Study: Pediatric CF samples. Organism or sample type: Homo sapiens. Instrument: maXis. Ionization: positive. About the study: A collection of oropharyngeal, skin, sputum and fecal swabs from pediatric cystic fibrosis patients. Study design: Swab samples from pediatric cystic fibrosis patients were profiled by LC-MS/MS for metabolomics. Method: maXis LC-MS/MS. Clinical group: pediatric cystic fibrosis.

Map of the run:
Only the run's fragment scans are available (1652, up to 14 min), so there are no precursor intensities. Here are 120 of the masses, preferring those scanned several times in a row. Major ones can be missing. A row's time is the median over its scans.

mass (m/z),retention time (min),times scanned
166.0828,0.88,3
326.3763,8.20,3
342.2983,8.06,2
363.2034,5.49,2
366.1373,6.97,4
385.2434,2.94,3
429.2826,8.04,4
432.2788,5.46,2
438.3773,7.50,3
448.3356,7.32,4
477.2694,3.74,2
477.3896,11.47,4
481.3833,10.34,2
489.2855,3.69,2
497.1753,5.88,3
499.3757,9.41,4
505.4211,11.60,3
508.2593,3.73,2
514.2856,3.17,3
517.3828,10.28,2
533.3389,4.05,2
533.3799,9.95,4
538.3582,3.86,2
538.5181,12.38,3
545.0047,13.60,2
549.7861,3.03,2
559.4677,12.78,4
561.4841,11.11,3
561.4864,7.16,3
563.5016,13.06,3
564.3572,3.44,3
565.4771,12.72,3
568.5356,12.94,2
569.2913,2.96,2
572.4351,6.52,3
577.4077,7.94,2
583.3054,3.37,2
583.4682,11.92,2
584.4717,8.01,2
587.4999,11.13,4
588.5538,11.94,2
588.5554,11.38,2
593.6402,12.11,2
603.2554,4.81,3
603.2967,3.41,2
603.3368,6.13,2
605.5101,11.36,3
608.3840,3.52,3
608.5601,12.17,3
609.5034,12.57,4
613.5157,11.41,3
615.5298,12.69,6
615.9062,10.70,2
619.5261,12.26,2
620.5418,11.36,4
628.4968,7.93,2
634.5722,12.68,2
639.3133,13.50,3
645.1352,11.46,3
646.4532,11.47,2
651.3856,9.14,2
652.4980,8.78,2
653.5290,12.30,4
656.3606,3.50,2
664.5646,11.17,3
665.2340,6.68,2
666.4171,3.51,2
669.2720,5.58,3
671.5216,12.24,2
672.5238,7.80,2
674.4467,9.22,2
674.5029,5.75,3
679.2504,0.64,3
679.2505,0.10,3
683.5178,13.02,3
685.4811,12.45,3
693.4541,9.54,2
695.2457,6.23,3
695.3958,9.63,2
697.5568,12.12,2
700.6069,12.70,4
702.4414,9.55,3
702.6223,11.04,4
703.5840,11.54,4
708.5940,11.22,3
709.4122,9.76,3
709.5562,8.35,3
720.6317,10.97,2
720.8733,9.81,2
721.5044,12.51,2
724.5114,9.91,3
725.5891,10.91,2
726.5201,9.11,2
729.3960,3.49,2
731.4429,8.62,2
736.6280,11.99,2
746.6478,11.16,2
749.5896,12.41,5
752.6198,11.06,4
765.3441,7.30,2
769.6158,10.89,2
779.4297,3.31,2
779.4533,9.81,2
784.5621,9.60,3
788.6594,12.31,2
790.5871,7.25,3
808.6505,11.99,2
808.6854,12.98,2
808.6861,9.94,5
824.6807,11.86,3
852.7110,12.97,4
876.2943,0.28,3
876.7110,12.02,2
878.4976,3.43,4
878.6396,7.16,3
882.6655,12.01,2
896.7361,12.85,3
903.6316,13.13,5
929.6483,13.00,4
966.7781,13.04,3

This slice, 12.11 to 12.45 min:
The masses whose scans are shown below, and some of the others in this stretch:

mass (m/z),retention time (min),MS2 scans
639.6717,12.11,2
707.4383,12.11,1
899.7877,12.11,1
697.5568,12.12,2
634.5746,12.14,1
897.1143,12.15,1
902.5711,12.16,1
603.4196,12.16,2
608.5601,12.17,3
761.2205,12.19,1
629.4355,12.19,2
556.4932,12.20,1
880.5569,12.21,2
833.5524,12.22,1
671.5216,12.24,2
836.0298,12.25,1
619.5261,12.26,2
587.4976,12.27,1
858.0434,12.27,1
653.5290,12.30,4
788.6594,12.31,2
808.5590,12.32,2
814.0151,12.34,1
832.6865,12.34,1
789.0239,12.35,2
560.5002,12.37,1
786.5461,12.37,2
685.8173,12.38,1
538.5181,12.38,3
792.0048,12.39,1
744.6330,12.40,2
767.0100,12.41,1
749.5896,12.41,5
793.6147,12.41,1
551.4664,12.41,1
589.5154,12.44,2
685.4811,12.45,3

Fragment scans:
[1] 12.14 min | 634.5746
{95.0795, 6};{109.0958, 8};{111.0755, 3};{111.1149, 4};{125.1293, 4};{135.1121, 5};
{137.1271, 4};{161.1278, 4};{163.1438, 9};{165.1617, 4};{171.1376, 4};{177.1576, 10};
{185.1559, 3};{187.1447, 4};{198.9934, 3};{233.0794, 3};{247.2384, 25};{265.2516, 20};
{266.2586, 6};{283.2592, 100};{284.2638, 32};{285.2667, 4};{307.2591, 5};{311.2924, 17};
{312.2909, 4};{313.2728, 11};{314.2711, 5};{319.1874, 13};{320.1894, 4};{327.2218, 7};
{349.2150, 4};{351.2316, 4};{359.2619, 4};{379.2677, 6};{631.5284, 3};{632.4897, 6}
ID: Tentative composition C40H76NO4+. Some main peaks are unassigned, so the spectrum may be mixed.

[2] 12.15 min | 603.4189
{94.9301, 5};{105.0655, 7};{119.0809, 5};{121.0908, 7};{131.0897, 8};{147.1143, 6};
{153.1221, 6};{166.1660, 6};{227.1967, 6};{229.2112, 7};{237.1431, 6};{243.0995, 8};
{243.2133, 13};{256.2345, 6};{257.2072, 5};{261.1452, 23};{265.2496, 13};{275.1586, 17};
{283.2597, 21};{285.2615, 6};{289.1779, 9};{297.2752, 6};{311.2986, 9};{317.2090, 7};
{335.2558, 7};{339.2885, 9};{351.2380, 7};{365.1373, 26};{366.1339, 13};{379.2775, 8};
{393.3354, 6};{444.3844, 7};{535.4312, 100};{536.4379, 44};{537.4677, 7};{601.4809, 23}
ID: Low-mass fragments fit 119.0809 C4H11N2O2+, 105.0655 C3H9N2O2+.

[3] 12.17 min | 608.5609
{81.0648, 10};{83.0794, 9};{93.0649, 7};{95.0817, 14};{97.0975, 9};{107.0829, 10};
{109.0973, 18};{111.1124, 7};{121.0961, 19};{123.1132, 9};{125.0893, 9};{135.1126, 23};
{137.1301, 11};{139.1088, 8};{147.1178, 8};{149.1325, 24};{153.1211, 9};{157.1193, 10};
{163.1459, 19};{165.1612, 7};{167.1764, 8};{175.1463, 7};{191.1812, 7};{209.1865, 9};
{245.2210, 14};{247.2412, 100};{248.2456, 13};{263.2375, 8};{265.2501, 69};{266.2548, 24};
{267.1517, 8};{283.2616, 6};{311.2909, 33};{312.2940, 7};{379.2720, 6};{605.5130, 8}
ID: Likely formula C38H70O4 ([M+NH4]+, ion C38H74NO4+).

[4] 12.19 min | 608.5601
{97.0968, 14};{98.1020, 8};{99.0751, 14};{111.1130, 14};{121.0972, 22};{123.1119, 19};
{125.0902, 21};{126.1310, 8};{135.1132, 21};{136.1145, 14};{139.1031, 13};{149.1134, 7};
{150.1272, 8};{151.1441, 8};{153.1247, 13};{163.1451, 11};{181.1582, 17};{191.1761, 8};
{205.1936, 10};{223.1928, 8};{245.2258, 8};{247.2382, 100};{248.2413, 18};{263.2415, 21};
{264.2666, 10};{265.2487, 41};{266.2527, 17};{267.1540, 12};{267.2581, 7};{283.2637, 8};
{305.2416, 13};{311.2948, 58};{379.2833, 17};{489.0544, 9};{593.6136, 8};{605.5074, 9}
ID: Tentative composition C38H74NO4+. Some main peaks are unassigned, so the spectrum may be mixed.

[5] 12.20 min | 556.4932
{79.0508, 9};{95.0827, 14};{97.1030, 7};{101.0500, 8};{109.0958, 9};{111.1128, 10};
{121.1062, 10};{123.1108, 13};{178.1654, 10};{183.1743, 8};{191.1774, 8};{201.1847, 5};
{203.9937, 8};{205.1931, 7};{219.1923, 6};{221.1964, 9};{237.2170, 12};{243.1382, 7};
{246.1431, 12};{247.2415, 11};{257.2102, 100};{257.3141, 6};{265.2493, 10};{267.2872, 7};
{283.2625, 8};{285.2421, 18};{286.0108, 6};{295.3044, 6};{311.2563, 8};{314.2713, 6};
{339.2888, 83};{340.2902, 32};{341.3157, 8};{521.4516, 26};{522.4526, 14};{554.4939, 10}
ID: diacylglycerol; DG 12:0_18:1; C33H62O5; [M+NH4]+.
Assigned peaks:
- 183.1743 C12H23O+
- 201.1847 C12H25O2+
- 247.2415 C18H31+
- 257.2102 C15H29O3+
- 283.2625 C18H35O2+
- 285.2421 C17H33O3+
- 311.2563 C19H35O3+
- 339.2888 C21H39O3+
- 522.4526 C32H60NO4+

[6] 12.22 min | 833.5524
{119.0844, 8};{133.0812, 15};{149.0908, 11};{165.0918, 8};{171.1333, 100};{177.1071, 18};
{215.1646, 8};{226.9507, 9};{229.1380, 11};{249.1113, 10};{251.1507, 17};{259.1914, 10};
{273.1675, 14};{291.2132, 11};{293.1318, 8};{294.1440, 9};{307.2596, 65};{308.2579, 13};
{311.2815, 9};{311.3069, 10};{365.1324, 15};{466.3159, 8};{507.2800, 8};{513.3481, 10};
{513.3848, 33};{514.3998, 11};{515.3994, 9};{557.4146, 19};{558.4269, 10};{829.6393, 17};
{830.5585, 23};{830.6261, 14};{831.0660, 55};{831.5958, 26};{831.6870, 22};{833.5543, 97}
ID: Low-mass fragments fit 149.0908 C5H13N2O3+, 119.0844 C9H11+.

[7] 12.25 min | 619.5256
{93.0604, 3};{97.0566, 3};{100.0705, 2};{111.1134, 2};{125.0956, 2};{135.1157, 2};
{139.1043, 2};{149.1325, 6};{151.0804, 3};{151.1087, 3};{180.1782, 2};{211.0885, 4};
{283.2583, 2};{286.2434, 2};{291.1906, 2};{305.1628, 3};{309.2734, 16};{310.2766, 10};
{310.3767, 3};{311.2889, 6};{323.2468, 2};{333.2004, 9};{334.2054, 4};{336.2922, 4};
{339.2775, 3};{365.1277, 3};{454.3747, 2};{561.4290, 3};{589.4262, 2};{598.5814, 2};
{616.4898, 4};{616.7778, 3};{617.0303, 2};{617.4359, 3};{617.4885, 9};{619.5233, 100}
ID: Low-mass fragments fit 149.1325 C11H17+, 135.1157 C10H15+.

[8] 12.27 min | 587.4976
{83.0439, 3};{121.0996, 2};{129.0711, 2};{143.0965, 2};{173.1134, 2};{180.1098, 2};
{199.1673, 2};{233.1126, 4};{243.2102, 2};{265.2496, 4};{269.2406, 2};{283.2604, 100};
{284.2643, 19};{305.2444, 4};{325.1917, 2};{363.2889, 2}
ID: Tentative composition C36H68NaO4+.

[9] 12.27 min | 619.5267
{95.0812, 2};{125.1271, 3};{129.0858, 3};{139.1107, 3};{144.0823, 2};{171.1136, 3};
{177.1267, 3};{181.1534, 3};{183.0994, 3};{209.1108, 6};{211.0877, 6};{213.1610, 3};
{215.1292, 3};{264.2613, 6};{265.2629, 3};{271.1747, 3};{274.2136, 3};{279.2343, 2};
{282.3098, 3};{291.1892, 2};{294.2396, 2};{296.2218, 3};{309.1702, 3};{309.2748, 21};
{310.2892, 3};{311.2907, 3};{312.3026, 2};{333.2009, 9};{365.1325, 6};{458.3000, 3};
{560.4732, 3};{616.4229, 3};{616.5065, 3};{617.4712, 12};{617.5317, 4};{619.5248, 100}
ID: Tentative composition C39H71O5+. This scan alone may not settle the call.

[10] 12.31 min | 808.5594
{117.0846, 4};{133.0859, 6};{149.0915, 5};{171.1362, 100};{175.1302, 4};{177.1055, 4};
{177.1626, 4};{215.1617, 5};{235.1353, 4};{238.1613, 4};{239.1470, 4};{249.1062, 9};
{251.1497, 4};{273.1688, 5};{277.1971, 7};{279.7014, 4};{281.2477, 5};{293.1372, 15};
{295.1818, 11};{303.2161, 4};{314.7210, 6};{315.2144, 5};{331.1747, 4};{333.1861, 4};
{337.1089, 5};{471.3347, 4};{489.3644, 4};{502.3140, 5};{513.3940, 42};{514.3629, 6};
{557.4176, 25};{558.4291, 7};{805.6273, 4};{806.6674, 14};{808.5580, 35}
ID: Low-mass fragments fit 149.0915 C5H13N2O3+, 133.0859 C6H13O3+.

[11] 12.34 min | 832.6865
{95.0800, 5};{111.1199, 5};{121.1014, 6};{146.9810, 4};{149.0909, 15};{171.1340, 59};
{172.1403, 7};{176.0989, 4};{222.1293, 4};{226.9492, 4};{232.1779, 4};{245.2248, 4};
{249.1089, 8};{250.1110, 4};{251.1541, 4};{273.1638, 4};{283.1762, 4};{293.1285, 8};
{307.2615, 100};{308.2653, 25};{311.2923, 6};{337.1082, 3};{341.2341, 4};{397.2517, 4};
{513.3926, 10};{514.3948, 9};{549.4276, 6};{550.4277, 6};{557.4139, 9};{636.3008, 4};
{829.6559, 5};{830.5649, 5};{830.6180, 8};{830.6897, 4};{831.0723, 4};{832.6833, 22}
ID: Low-mass fragments fit 149.0909 C5H13N2O3+, 121.1014 C9H13+.

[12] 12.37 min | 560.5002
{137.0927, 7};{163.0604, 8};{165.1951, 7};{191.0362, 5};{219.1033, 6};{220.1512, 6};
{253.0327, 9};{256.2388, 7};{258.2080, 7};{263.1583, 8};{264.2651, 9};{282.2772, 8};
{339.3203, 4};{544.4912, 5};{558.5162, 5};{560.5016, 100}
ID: Tentative composition C36H66NO3+. This scan alone may not settle the call.

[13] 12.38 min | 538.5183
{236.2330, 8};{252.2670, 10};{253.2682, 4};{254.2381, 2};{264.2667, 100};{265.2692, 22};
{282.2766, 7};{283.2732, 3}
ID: [M+H]+ of Cer 18:1;O2/16:0, C34H67NO3 (rule-based lipid annotation).
Assigned peaks:
- 252.2670 C17H34N+
- 264.2667 C18H34N+

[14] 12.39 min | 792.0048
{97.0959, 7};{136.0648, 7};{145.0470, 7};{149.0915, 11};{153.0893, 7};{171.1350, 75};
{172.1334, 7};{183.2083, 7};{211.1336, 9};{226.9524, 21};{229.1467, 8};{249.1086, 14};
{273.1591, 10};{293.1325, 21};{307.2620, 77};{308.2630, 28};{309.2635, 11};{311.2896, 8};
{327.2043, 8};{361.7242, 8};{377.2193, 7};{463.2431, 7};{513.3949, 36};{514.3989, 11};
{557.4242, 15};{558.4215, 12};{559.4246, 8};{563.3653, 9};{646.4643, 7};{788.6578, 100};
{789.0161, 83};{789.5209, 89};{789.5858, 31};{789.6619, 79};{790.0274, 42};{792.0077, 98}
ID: Low-mass fragments fit 172.1334 C9H18NO2+, 149.0915 C5H13N2O3+.

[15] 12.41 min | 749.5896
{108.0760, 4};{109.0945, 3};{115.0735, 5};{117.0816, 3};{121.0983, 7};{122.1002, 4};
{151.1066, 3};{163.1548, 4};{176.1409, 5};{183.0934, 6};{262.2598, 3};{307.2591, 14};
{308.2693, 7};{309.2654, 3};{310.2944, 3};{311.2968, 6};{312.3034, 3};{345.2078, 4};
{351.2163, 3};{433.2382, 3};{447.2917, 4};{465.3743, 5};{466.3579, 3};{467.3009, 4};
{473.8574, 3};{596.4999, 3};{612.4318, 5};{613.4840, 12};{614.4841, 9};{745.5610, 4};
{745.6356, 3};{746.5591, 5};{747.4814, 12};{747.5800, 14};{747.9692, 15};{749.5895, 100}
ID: Low-mass fragments fit 163.1548 C6H19N4O+, 151.1066 C5H15N2O3+.

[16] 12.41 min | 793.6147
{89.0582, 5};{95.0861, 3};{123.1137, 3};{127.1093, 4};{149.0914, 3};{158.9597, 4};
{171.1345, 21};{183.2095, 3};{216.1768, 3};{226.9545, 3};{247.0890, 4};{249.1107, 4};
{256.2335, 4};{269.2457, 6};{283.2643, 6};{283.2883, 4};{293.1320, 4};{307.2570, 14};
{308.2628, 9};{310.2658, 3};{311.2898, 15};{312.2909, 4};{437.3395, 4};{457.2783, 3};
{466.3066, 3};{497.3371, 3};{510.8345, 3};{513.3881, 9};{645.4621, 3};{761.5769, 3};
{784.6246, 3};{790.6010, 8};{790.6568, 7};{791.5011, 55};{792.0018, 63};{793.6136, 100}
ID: Low-mass fragments fit 149.0914 C5H13N2O3+, 95.0861 C7H11+.

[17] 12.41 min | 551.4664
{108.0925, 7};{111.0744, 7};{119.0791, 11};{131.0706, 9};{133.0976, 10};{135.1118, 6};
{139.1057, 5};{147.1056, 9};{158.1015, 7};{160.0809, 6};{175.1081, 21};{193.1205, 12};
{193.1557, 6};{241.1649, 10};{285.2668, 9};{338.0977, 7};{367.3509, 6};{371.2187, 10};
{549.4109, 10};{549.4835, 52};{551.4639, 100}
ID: Low-mass fragments fit 135.1118 C5H15N2O2+, 131.0706 C6H11O3+.

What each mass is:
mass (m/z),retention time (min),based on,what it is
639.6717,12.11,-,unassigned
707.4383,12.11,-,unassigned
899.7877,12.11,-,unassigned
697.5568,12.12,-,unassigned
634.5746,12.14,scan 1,tentatively C40H76NO4+ (the spectrum may be mixed)
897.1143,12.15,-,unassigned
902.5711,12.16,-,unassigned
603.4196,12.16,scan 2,unassigned
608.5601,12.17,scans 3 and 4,probably C38H70O4 [M+NH4]+
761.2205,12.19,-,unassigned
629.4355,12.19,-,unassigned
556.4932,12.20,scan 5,"DG 12:0_18:1, C33H62O5 [M+NH4]+"
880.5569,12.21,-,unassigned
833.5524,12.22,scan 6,unassigned
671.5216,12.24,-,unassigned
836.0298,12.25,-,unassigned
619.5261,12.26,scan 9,tentatively C39H71O5+
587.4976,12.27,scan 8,tentatively C36H68NaO4+
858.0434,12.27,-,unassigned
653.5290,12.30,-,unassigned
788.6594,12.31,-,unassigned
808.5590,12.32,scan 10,unassigned
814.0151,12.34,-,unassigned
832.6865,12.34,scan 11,unassigned
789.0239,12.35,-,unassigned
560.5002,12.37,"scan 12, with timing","tentatively C36H66NO3+, though it may just be [M+Na]+ of the molecule that gives 538.5181 (Cer 18:1;O2/16:0)"
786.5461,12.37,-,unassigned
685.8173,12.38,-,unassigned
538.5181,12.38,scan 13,"Cer 18:1;O2/16:0, C34H67NO3 [M+H]+"
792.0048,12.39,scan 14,unassigned
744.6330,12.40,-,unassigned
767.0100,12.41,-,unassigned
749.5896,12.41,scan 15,unassigned
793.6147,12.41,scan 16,unassigned
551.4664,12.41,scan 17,unassigned
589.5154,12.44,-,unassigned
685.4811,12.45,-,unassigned